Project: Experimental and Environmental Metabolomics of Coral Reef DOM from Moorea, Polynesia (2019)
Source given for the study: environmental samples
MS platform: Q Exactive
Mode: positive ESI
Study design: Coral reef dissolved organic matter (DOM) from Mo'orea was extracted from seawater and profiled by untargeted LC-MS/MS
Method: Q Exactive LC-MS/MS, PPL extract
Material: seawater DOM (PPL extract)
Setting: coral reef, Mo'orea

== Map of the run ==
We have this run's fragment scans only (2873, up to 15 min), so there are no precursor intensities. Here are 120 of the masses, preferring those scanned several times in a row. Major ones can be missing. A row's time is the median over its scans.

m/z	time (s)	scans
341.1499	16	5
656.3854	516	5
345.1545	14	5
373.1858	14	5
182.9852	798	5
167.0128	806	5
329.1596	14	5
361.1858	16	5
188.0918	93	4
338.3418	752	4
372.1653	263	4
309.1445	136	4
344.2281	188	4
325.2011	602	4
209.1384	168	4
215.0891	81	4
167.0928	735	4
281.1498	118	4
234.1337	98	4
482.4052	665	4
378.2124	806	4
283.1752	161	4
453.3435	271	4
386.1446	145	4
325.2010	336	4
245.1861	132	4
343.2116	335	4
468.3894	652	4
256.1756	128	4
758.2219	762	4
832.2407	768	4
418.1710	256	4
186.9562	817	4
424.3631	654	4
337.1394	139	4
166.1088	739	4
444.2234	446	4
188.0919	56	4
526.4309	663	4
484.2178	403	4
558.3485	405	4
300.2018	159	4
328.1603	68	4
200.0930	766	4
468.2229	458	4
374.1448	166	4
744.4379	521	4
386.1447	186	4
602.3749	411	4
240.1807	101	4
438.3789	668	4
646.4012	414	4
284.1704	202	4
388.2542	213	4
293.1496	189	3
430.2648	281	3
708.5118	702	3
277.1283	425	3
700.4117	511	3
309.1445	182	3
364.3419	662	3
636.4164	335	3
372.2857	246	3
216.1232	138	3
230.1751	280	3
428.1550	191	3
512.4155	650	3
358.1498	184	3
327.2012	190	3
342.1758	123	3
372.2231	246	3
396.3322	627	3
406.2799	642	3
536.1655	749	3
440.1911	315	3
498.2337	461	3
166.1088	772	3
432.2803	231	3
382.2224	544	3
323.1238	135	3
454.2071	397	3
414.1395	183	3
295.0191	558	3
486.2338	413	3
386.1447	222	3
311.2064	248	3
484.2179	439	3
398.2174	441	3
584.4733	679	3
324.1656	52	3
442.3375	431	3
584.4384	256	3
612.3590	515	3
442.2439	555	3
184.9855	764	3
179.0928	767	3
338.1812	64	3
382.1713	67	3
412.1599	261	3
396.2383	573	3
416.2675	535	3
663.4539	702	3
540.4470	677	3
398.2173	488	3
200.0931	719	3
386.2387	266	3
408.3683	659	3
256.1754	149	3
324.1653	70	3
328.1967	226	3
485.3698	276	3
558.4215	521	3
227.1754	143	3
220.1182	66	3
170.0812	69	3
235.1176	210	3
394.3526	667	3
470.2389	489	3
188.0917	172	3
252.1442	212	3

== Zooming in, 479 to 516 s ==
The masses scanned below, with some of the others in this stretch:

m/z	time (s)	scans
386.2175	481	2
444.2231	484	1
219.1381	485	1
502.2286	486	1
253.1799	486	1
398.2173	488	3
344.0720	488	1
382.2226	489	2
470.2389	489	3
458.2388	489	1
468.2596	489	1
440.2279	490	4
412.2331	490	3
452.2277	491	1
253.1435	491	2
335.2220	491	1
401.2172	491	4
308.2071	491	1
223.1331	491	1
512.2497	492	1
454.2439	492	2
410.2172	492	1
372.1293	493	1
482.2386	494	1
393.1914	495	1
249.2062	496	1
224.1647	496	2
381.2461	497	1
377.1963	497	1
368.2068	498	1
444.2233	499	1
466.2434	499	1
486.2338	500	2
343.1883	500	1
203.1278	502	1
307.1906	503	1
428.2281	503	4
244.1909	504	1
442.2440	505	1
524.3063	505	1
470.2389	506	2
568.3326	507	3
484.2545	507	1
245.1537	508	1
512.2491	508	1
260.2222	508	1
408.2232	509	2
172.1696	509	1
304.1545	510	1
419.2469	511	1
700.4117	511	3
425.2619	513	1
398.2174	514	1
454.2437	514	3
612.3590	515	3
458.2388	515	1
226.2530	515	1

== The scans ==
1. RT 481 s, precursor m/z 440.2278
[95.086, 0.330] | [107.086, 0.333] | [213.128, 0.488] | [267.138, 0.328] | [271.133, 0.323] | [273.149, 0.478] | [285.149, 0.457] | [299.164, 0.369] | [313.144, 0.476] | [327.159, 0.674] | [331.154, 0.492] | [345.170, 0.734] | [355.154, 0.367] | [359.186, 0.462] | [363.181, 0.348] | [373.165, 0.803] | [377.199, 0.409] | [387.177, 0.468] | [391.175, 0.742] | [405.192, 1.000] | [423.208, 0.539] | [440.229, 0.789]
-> Likely formula C22H30O8 ([M+NH4]+, ion C22H34NO8+).
Fragment ions: m/z 440.229 precursor; m/z 405.192 C22H29O7+ (H2O + NH3 lost); m/z 391.175 C21H27O7+; m/z 373.165 C21H25O6+; m/z 363.181 C20H27O6+ (C2H7NO2 lost); m/z 359.186 C21H27O5+; m/z 355.154 C21H23O5+; m/z 345.170 C20H25O5+; m/z 331.154 C19H23O5+; m/z 327.159 C20H23O4+; m/z 313.144 C19H21O4+; m/z 299.164 C19H23O3+; m/z 273.149 C17H21O3+ (C5H13NO5 lost); m/z 213.128 C15H17O+; m/z 107.086 C8H11+; m/z 95.086 C7H11+

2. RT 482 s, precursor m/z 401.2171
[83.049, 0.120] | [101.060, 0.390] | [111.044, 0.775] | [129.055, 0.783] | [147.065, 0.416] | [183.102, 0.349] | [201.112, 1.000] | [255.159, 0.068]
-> The ion is C20H33O8+. Class: Carboxylic acids and derivatives.
Fragment ions: m/z 255.159 C14H23O4+ (C6H10O4 lost); m/z 201.112 C10H17O4+; m/z 183.102 C10H15O3+; m/z 147.065 C6H11O4+; m/z 129.055 C6H9O3+; m/z 111.044 C6H7O2+; m/z 101.060 C5H9O2+; m/z 83.049 C5H7O+

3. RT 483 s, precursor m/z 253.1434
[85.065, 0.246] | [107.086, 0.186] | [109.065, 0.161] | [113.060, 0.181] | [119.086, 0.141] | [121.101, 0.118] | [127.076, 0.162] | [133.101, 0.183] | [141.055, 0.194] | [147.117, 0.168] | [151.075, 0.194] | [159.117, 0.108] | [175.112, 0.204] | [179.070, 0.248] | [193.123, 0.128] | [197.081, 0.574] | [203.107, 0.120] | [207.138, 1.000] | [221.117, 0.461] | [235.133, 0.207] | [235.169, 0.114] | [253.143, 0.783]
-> Likely formula C14H20O4 ([M+H]+, ion C14H21O4+).
Fragment ions: m/z 253.143 precursor; m/z 235.133 C14H19O3+ (H2O lost); m/z 221.117 C13H17O3+ (CH4O lost); m/z 207.138 C13H19O2+ (CH2O2 lost); m/z 203.107 C13H15O2+; m/z 197.081 C10H13O4+ (C4H8 lost); m/z 193.123 C12H17O2+ (C2H4O2 lost); m/z 179.070 C10H11O3+ (C4H10O lost); m/z 175.112 C12H15O+ (C2H6O3 lost); m/z 159.117 C12H15+ (C2H6O4 lost); m/z 151.075 C9H11O2+ (C5H10O2 lost); m/z 147.117 C11H15+ (C3H6O4 lost); m/z 141.055 C7H9O3+ (C7H12O lost); m/z 133.101 C10H13+ (C4H8O4 lost); m/z 127.076 C7H11O2+ (C7H10O2 lost); m/z 121.101 C9H13+ (C5H8O4 lost); m/z 119.086 C9H11+ (C5H10O4 lost); m/z 113.060 C6H9O2+ (C8H12O2 lost); m/z 109.065 C7H9O+ (C7H12O3 lost); m/z 107.086 C8H11+ (C6H10O4 lost); m/z 85.065 C5H9O+ (C9H12O3 lost)

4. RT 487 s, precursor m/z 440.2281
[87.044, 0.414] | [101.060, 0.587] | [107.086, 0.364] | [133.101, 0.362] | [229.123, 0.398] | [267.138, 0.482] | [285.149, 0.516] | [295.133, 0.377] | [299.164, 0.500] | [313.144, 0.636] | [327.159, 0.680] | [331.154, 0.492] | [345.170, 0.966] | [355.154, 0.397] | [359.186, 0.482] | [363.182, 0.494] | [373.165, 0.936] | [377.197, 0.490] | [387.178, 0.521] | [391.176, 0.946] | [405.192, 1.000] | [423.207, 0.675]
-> Likely formula C22H30O8 ([M+NH4]+, ion C22H34NO8+).
Fragment ions: m/z 405.192 C22H29O7+ (H2O + NH3 lost); m/z 391.176 C21H27O7+; m/z 377.197 C21H29O6+ (CH5NO2 lost); m/z 373.165 C21H25O6+; m/z 359.186 C21H27O5+; m/z 355.154 C21H23O5+; m/z 345.170 C20H25O5+; m/z 331.154 C19H23O5+; m/z 327.159 C20H23O4+; m/z 313.144 C19H21O4+; m/z 299.164 C19H23O3+; m/z 295.133 C19H19O3+; m/z 229.123 C15H17O2+; m/z 133.101 C10H13+; m/z 107.086 C8H11+; m/z 101.060 C5H9O2+; m/z 87.044 C4H7O2+

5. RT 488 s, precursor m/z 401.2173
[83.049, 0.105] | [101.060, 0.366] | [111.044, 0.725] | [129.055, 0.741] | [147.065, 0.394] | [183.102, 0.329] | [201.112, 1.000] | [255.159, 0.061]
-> The ion is C20H33O8+. Class: Carboxylic acids and derivatives.
Fragment ions: m/z 255.159 C14H23O4+ (C6H10O4 lost); m/z 201.112 C10H17O4+; m/z 183.102 C10H15O3+; m/z 147.065 C6H11O4+; m/z 129.055 C6H9O3+; m/z 111.044 C6H7O2+; m/z 101.060 C5H9O2+; m/z 83.049 C5H7O+

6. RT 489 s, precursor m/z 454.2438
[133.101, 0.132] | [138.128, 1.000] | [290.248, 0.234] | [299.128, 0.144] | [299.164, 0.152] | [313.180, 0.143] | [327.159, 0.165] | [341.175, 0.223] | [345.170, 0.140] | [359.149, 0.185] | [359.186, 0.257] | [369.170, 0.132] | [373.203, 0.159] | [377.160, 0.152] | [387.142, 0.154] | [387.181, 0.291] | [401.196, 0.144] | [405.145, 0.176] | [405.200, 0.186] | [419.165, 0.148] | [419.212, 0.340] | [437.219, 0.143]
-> The ion is C23H36NO8+.
Fragment ions: m/z 401.196 C23H29O6+ (2 H2O + NH3 lost); m/z 387.181 C22H27O6+; m/z 377.160 C20H25O7+; m/z 369.170 C22H25O5+; m/z 359.186 C21H27O5+; m/z 359.149 C20H23O6+; m/z 345.170 C20H25O5+; m/z 341.175 C21H25O4+; m/z 327.159 C20H23O4+; m/z 313.180 C20H25O3+; m/z 290.248 C19H32NO+ (C4H4O7 lost); m/z 133.101 C10H13+

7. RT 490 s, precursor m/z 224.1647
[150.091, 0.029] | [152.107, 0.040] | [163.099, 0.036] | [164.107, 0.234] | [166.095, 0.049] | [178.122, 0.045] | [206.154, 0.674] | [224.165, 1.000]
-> The ion is C13H22NO2+.
Fragment ions: m/z 224.165 precursor; m/z 206.154 C13H20NO+ (H2O lost); m/z 178.122 C11H16NO+ (C2H6O lost); m/z 164.107 C10H14NO+ (C3H8O lost); m/z 152.107 C9H14NO+ (C4H8O lost); m/z 150.091 C9H12NO+ (C4H10O lost)

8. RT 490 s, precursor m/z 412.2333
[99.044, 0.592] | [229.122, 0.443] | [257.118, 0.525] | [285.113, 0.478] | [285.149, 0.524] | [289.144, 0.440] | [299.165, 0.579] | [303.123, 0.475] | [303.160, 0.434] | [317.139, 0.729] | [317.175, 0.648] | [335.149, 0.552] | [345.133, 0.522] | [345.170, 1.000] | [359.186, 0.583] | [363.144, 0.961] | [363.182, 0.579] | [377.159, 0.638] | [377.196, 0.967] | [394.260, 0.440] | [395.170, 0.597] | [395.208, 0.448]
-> Likely formula C21H30O7 ([M+NH4]+, ion C21H34NO7+).
Fragment ions: m/z 377.196 C21H29O6+ (H2O + NH3 lost); m/z 363.182 C20H27O6+; m/z 359.186 C21H27O5+ (2 H2O + NH3 lost); m/z 345.170 C20H25O5+; m/z 335.149 C18H23O6+; m/z 317.175 C19H25O4+; m/z 317.139 C18H21O5+; m/z 303.160 C18H23O4+; m/z 299.165 C19H23O3+; m/z 285.149 C18H21O3+; m/z 99.044 C5H7O2+

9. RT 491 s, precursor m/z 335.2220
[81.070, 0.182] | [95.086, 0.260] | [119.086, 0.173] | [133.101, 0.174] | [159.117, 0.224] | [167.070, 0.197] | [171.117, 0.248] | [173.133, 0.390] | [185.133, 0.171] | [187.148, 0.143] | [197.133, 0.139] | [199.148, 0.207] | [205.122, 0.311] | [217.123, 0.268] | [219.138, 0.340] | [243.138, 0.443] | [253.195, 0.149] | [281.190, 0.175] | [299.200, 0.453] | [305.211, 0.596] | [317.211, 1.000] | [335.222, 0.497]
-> The ion is C20H31O4+.
Fragment ions: m/z 335.222 precursor; m/z 317.211 C20H29O3+ (H2O lost); m/z 305.211 C19H29O3+ (CH2O lost); m/z 299.200 C20H27O2+ (2 H2O lost); m/z 281.190 C20H25O+ (3 H2O lost); m/z 253.195 C19H25+; m/z 219.138 C14H19O2+ (C6H12O2 lost); m/z 217.123 C14H17O2+ (C6H14O2 lost); m/z 205.122 C13H17O2+ (C7H14O2 lost); m/z 199.148 C15H19+ (C5H12O4 lost); m/z 187.148 C14H19+ (C6H12O4 lost); m/z 185.133 C14H17+ (C6H14O4 lost); m/z 173.133 C13H17+ (C7H14O4 lost); m/z 171.117 C13H15+ (C7H16O4 lost); m/z 167.070 C9H11O3+ (C11H20O lost); m/z 159.117 C12H15+ (C8H16O4 lost); m/z 133.101 C10H13+; m/z 119.086 C9H11+; m/z 95.086 C7H11+; m/z 81.070 C6H9+

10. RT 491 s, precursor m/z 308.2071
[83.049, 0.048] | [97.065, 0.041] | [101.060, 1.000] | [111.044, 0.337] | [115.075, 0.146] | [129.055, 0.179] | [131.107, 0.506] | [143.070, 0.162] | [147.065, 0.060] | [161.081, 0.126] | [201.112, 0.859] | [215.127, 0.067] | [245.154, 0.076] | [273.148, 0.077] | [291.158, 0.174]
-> Likely formula C14H26O6 ([M+NH4]+, ion C14H30NO6+).
Fragment ions: m/z 215.127 C11H19O4+; m/z 161.081 C7H13O4+ (C7H17NO2 lost); m/z 147.065 C6H11O4+ (C8H19NO2 lost); m/z 143.070 C7H11O3+; m/z 131.107 C7H15O2+ (C7H15NO4 lost); m/z 129.055 C6H9O3+; m/z 115.075 C6H11O2+ (C8H19NO4 lost); m/z 111.044 C6H7O2+; m/z 101.060 C5H9O2+; m/z 97.065 C6H9O+; m/z 83.049 C5H7O+

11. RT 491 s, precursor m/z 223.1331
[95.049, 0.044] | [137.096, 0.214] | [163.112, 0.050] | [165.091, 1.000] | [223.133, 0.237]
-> The ion is C13H19O3+.
Fragment ions: m/z 223.133 precursor; m/z 165.091 C10H13O2+ (C3H6O lost); m/z 163.112 C11H15O+ (C2H4O2 lost); m/z 137.096 C9H13O+ (C4H6O2 lost); m/z 95.049 C6H7O+ (C7H12O2 lost)

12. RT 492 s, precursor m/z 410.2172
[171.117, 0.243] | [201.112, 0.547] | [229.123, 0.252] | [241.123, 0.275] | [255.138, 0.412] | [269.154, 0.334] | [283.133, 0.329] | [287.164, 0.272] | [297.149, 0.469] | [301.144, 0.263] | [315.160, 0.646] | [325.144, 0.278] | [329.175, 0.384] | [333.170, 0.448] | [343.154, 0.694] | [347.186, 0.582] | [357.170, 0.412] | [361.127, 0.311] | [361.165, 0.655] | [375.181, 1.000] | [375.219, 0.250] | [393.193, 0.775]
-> Likely formula C21H28O7 ([M+NH4]+, ion C21H32NO7+).
Fragment ions: m/z 375.181 C21H27O6+ (H2O + NH3 lost); m/z 361.165 C20H25O6+; m/z 357.170 C21H25O5+ (2 H2O + NH3 lost); m/z 347.186 C20H27O5+ (CH5NO2 lost); m/z 343.154 C20H23O5+; m/z 333.170 C19H25O5+ (C2H7NO2 lost); m/z 329.175 C20H25O4+; m/z 325.144 C20H21O4+; m/z 315.160 C19H23O4+; m/z 301.144 C18H21O4+; m/z 297.149 C19H21O3+; m/z 287.164 C18H23O3+ (C3H9NO4 lost); m/z 283.133 C18H19O3+; m/z 269.154 C18H21O2+; m/z 229.123 C15H17O2+ (C6H15NO5 lost); m/z 201.112 C10H17O4+; m/z 171.117 C13H15+

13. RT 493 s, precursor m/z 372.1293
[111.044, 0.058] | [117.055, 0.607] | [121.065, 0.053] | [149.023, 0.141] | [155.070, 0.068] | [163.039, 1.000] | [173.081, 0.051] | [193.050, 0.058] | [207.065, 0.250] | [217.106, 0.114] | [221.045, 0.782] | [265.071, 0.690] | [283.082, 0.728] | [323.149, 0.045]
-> Likely formula C16H18O9 ([M+NH4]+, ion C16H22NO9+).
Fragment ions: m/z 283.082 C13H15O7+ (C3H7NO2 lost); m/z 265.071 C13H13O6+ (C3H9NO3 lost); m/z 221.045 C11H9O5+ (C5H13NO4 lost); m/z 217.106 C10H17O5+ (C6H5NO4 lost); m/z 207.065 C11H11O4+ (C5H11NO5 lost); m/z 193.050 C10H9O4+ (C6H13NO5 lost); m/z 173.081 C8H13O4+ (C8H9NO5 lost); m/z 163.039 C9H7O3+; m/z 155.070 C8H11O3+; m/z 149.023 C8H5O3+; m/z 121.065 C8H9O+; m/z 117.055 C5H9O3+; m/z 111.044 C6H7O2+

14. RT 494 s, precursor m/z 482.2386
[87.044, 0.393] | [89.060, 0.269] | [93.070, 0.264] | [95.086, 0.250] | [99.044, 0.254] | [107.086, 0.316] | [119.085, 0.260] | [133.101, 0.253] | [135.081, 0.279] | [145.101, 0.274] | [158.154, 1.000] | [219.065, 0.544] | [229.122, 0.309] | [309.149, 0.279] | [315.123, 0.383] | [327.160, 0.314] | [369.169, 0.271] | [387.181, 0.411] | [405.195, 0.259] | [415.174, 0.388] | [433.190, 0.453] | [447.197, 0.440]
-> The ion is C24H36NO9+.
Fragment ions: m/z 387.181 C22H27O6+; m/z 369.169 C22H25O5+; m/z 229.122 C15H17O2+; m/z 219.065 C12H11O4+; m/z 158.154 C9H20NO+; m/z 145.101 C11H13+; m/z 135.081 C9H11O+; m/z 133.101 C10H13+; m/z 119.085 C9H11+; m/z 107.086 C8H11+; m/z 99.044 C5H7O2+; m/z 95.086 C7H11+; m/z 93.070 C7H9+; m/z 89.060 C4H9O2+; m/z 87.044 C4H7O2+

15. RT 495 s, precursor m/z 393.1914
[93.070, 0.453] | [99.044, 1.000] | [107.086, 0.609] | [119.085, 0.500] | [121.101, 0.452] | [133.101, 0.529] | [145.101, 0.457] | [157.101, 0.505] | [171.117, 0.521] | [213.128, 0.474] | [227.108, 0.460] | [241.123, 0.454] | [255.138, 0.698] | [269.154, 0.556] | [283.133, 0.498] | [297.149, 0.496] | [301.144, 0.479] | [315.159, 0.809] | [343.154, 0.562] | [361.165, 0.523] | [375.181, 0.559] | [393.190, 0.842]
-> Comes out with scan 12, and the two masses fit one molecule, C21H28O7, as [M+NH4]+ there and [M+H]+ here. That would make the ion C21H29O7+.
Fragment ions: m/z 393.190 precursor; m/z 375.181 C21H27O6+ (H2O lost); m/z 361.165 C20H25O6+ (CH4O lost); m/z 343.154 C20H23O5+; m/z 315.159 C19H23O4+ (C2H6O3 lost); m/z 301.144 C18H21O4+ (C3H8O3 lost); m/z 297.149 C19H21O3+; m/z 283.133 C18H19O3+; m/z 269.154 C18H21O2+ (C3H8O5 lost); m/z 255.138 C17H19O2+ (C4H10O5 lost); m/z 241.123 C16H17O2+ (C5H12O5 lost); m/z 227.108 C15H15O2+ (C6H14O5 lost); m/z 213.128 C15H17O+ (C6H12O6 lost); m/z 171.117 C13H15+; m/z 157.101 C12H13+; m/z 145.101 C11H13+; m/z 133.101 C10H13+; m/z 121.101 C9H13+; m/z 119.085 C9H11+; m/z 107.086 C8H11+; m/z 99.044 C5H7O2+; m/z 93.070 C7H9+

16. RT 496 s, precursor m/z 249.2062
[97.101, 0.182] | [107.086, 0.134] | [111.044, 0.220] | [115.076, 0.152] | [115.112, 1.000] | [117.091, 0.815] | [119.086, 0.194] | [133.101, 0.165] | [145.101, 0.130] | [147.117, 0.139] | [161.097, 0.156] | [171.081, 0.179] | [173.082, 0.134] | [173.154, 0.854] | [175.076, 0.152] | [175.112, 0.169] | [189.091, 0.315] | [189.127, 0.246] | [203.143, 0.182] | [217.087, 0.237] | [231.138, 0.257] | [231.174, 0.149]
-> Likely formula C13H28O4 ([M+H]+, ion C13H29O4+). Class: Organooxygen compounds.
Fragment ions: m/z 173.154 C10H21O2+ (C3H8O2 lost); m/z 147.117 C11H15+; m/z 133.101 C10H13+; m/z 119.086 C9H11+; m/z 117.091 C6H13O2+ (C7H16O2 lost); m/z 115.112 C7H15O+ (C6H14O3 lost); m/z 115.076 C6H11O2+; m/z 107.086 C8H11+; m/z 97.101 C7H13+

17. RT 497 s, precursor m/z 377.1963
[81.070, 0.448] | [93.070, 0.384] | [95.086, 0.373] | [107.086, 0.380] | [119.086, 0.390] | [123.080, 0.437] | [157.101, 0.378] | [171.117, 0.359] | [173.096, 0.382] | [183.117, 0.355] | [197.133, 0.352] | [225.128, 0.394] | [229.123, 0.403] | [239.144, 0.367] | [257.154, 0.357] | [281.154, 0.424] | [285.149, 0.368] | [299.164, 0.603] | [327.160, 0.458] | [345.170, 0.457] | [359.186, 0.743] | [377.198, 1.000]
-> The ion is C21H29O6+.
Fragment ions: m/z 377.198 precursor; m/z 359.186 C21H27O5+ (H2O lost); m/z 345.170 C20H25O5+ (CH4O lost); m/z 327.160 C20H23O4+; m/z 299.164 C19H23O3+ (C2H6O3 lost); m/z 285.149 C18H21O3+ (C3H8O3 lost); m/z 281.154 C19H21O2+; m/z 257.154 C17H21O2+ (C4H8O4 lost); m/z 239.144 C17H19O+ (C4H10O5 lost); m/z 229.123 C15H17O2+ (C6H12O4 lost); m/z 225.128 C16H17O+ (C5H12O5 lost); m/z 197.133 C15H17+ (C6H12O6 lost); m/z 183.117 C14H15+ (C7H14O6 lost); m/z 173.096 C12H13O+; m/z 171.117 C13H15+; m/z 157.101 C12H13+; m/z 123.080 C8H11O+; m/z 119.086 C9H11+; m/z 107.086 C8H11+; m/z 95.086 C7H11+; m/z 93.070 C7H9+; m/z 81.070 C6H9+

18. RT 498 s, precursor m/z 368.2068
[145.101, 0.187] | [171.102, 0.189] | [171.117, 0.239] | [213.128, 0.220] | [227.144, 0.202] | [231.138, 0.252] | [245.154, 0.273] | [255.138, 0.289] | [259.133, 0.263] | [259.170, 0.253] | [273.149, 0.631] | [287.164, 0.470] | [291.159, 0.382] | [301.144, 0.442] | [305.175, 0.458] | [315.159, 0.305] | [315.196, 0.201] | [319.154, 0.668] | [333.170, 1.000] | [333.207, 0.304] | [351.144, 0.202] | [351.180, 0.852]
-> Likely formula C19H26O6 ([M+NH4]+, ion C19H30NO6+).
Fragment ions: m/z 351.180 C19H27O6+ (NH3 lost); m/z 333.170 C19H25O5+ (H2O + NH3 lost); m/z 319.154 C18H23O5+; m/z 315.159 C19H23O4+ (2 H2O + NH3 lost); m/z 305.175 C18H25O4+ (CH5NO2 lost); m/z 301.144 C18H21O4+; m/z 291.159 C17H23O4+ (C2H7NO2 lost); m/z 287.164 C18H23O3+; m/z 273.149 C17H21O3+; m/z 259.170 C17H23O2+ (C2H7NO4 lost); m/z 259.133 C16H19O3+; m/z 255.138 C17H19O2+; m/z 245.154 C16H21O2+ (C3H9NO4 lost); m/z 231.138 C15H19O2+ (C4H11NO4 lost); m/z 227.144 C16H19O+; m/z 171.117 C13H15+ (C6H15NO6 lost); m/z 171.102 C9H15O3+ (C10H15NO3 lost); m/z 145.101 C11H13+

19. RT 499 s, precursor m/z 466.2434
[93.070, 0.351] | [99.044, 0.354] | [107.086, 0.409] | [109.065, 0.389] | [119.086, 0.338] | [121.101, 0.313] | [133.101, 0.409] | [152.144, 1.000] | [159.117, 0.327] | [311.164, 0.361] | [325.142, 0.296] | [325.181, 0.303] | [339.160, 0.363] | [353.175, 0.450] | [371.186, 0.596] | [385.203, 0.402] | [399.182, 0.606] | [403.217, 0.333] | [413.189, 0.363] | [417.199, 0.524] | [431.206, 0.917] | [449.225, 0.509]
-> The ion is C24H36NO8+.
Fragment ions: m/z 431.206 C24H31O7+ (H2O + NH3 lost); m/z 371.186 C22H27O5+; m/z 353.175 C22H25O4+; m/z 339.160 C21H23O4+; m/z 325.181 C21H25O3+; m/z 159.117 C12H15+; m/z 152.144 C10H18N+; m/z 133.101 C10H13+; m/z 121.101 C9H13+; m/z 119.086 C9H11+; m/z 109.065 C7H9O+; m/z 107.086 C8H11+; m/z 99.044 C5H7O2+; m/z 93.070 C7H9+

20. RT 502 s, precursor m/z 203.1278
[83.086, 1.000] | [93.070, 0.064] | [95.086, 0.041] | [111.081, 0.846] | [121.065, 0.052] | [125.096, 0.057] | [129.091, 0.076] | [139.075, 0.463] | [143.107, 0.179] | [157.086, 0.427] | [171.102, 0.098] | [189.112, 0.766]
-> Likely formula C10H18O4 ([M+H]+, ion C10H19O4+). Class: Fatty Acyls.
Candidates for C10H18O4 [M+H]+, with the chance of each: 8-ethoxy-8-oxooctanoic acid, CCOC(=O)CCCCCCC(=O)O, p=18%; Dimethyl suberate, COC(=O)CCCCCCC(=O)OC, p=13%; Sebacic acid, O=C(O)CCCCCCCCC(=O)O, p=9%; COC(=O)CCCCCCCC(=O)O, p=8%; none of these, p=52%
Fragment ions: m/z 189.112 C9H17O4+ (CH2 lost); m/z 171.102 C9H15O3+ (CH4O lost); m/z 157.086 C8H13O3+ (C2H6O lost); m/z 143.107 C8H15O2+ (C2H4O2 lost); m/z 139.075 C8H11O2+; m/z 129.091 C7H13O2+ (C3H6O2 lost); m/z 125.096 C8H13O+ (C2H6O3 lost); m/z 121.065 C8H9O+; m/z 111.081 C7H11O+ (C3H8O3 lost); m/z 95.086 C7H11+ (C3H8O4 lost); m/z 93.070 C7H9+; m/z 83.086 C6H11+ (C4H8O4 lost)

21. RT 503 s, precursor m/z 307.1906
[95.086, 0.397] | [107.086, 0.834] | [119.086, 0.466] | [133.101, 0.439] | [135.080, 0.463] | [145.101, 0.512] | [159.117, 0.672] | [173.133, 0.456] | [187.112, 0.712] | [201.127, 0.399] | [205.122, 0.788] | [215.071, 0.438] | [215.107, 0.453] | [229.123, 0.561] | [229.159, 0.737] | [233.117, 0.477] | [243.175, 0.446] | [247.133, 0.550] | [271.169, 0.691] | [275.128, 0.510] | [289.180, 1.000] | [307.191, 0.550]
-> The ion is C18H27O4+.
Fragment ions: m/z 307.191 precursor; m/z 289.180 C18H25O3+ (H2O lost); m/z 271.169 C18H23O2+ (2 H2O lost); m/z 247.133 C15H19O3+ (C3H8O lost); m/z 243.175 C17H23O+ (CH2O2 + H2O lost); m/z 233.117 C14H17O3+ (C4H10O lost); m/z 229.159 C16H21O+ (C2H6O3 lost); m/z 229.123 C15H17O2+; m/z 205.122 C13H17O2+ (C5H10O2 lost); m/z 201.127 C14H17O+ (C4H10O3 lost); m/z 187.112 C13H15O+ (C5H12O3 lost); m/z 173.133 C13H17+ (C5H10O4 lost); m/z 159.117 C12H15+ (C6H12O4 lost); m/z 145.101 C11H13+ (C7H14O4 lost); m/z 135.080 C9H11O+ (C9H16O3 lost); m/z 133.101 C10H13+ (C8H14O4 lost); m/z 119.086 C9H11+ (C9H16O4 lost); m/z 107.086 C8H11+; m/z 95.086 C7H11+

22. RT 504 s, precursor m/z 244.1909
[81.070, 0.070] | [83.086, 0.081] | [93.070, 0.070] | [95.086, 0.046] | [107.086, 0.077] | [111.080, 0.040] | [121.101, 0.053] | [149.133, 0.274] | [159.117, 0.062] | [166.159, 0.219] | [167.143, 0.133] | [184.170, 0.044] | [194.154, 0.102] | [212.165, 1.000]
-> Likely formula C13H25NO3 ([M+H]+, ion C13H26NO3+). Class: Fatty Acyls.
Fragment ions: m/z 212.165 C12H22NO2+ (CH4O lost); m/z 194.154 C12H20NO+; m/z 184.170 C11H22NO+ (C2H4O2 lost); m/z 167.143 C11H19O+ (C2H7NO2 lost); m/z 166.159 C11H20N+ (C2H6O3 lost); m/z 159.117 C12H15+; m/z 149.133 C11H17+; m/z 121.101 C9H13+; m/z 111.080 C7H11O+ (C6H15NO2 lost); m/z 107.086 C8H11+; m/z 95.086 C7H11+ (C6H15NO3 lost); m/z 93.070 C7H9+; m/z 83.086 C6H11+ (C7H15NO3 lost); m/z 81.070 C6H9+ (C7H17NO3 lost)

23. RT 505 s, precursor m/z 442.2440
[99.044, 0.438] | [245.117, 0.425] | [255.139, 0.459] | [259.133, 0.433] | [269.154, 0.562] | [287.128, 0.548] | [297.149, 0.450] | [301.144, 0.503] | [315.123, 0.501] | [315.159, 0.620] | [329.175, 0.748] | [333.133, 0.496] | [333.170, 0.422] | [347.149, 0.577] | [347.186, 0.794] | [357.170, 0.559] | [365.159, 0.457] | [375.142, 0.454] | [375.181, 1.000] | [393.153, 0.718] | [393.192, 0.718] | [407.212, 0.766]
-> Likely formula C22H32O8 ([M+NH4]+, ion C22H36NO8+).
Fragment ions: m/z 393.192 C21H29O7+; m/z 375.181 C21H27O6+; m/z 365.159 C19H25O7+; m/z 357.170 C21H25O5+; m/z 347.186 C20H27O5+; m/z 347.149 C19H23O6+; m/z 333.170 C19H25O5+; m/z 329.175 C20H25O4+; m/z 315.159 C19H23O4+; m/z 297.149 C19H21O3+; m/z 99.044 C5H7O2+

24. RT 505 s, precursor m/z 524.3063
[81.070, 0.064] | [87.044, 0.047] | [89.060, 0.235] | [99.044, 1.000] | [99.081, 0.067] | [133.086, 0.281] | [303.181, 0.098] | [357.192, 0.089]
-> Likely formula C24H42O11 ([M+NH4]+, ion C24H46NO11+). Class: Organooxygen compounds.
Fragment ions: m/z 303.181 C15H27O6+; m/z 133.086 C6H13O3+; m/z 99.081 C6H11O+; m/z 99.044 C5H7O2+; m/z 89.060 C4H9O2+; m/z 87.044 C4H7O2+; m/z 81.070 C6H9+

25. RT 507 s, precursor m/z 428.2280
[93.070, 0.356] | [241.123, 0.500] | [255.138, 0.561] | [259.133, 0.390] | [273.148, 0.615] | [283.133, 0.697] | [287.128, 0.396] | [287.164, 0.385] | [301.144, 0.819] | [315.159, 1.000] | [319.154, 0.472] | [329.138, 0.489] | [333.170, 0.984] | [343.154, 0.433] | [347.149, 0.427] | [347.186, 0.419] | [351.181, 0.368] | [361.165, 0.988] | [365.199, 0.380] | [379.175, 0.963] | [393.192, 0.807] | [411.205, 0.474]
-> Likely formula C21H30O8 ([M+NH4]+, ion C21H34NO8+).
Fragment ions: m/z 393.192 C21H29O7+ (H2O + NH3 lost); m/z 379.175 C20H27O7+; m/z 361.165 C20H25O6+; m/z 351.181 C19H27O6+ (C2H7NO2 lost); m/z 347.186 C20H27O5+; m/z 347.149 C19H23O6+; m/z 343.154 C20H23O5+; m/z 333.170 C19H25O5+; m/z 329.138 C19H21O5+; m/z 319.154 C18H23O5+; m/z 315.159 C19H23O4+; m/z 301.144 C18H21O4+; m/z 287.164 C18H23O3+; m/z 283.133 C18H19O3+; m/z 93.070 C7H9+

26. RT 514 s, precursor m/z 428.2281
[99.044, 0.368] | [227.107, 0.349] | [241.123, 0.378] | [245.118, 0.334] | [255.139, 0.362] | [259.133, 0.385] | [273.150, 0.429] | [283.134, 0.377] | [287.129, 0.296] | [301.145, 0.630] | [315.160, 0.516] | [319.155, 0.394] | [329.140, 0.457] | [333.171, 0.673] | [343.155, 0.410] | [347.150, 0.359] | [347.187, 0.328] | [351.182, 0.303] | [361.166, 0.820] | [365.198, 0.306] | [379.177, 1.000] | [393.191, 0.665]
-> Likely formula C21H30O8 ([M+NH4]+, ion C21H34NO8+).
Fragment ions: m/z 393.191 C21H29O7+ (H2O + NH3 lost); m/z 347.150 C19H23O6+; m/z 343.155 C20H23O5+; m/z 319.155 C18H23O5+; m/z 315.160 C19H23O4+; m/z 283.134 C18H19O3+; m/z 227.107 C15H15O2+; m/z 99.044 C5H7O2+

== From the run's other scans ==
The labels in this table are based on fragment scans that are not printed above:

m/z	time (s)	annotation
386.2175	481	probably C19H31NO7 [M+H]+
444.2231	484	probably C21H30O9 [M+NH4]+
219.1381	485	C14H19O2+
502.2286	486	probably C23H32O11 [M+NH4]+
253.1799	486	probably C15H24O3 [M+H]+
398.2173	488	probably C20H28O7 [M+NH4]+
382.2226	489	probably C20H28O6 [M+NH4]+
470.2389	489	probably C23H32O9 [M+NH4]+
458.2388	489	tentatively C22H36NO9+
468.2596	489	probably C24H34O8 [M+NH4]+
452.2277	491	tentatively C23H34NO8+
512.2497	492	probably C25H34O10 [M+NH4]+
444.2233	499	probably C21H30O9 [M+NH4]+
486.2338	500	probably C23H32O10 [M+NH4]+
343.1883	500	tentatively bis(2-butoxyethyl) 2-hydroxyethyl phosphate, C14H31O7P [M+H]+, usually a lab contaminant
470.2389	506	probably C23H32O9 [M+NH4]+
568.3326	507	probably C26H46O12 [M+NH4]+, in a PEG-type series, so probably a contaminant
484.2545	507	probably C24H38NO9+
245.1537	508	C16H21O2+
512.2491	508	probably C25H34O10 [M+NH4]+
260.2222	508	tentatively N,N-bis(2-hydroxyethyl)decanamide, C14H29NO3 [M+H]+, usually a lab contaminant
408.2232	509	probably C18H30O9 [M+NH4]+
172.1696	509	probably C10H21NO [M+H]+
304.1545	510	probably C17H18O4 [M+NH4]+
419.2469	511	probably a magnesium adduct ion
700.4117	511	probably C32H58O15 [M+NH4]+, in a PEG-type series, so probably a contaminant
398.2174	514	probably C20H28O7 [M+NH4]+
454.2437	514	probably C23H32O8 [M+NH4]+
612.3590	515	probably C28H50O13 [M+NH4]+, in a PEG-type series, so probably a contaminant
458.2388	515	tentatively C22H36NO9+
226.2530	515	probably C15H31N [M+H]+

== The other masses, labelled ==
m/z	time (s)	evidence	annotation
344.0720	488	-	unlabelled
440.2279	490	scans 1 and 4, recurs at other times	probably C22H30O8 [M+NH4]+ (perhaps background, or a peak's tail)
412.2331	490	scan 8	probably C21H30O7 [M+NH4]+
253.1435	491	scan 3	probably C14H20O4 [M+H]+
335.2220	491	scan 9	C20H31O4+
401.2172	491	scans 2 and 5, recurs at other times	C20H33O8+ (perhaps background, or a peak's tail)
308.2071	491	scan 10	probably C14H26O6 [M+NH4]+
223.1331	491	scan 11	C13H19O3+
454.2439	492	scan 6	C23H36NO8+
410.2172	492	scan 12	probably C21H28O7 [M+NH4]+
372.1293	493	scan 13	probably C16H18O9 [M+NH4]+
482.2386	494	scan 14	C24H36NO9+
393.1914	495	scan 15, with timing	probably [M+H]+ of the molecule that gives 410.2172 (C21H28O7)
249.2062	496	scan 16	probably C13H28O4 [M+H]+
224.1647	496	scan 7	C13H22NO2+
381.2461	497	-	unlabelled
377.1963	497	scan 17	C21H29O6+
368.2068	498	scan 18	probably C19H26O6 [M+NH4]+
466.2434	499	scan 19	C24H36NO8+
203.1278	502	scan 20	probably C10H18O4 [M+H]+
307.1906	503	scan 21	C18H27O4+
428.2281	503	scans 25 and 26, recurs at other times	probably C21H30O8 [M+NH4]+ (perhaps background, or a peak's tail)
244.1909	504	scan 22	probably C13H25NO3 [M+H]+
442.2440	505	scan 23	probably C22H32O8 [M+NH4]+
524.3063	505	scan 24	probably C24H42O11 [M+NH4]+, in a PEG-type series, so probably a contaminant
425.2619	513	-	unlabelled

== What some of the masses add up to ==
- At 492 s, 2 masses probably come from one molecule, C21H28O7: 410.2172 [M+NH4]+ and 393.1914 [M+H]+.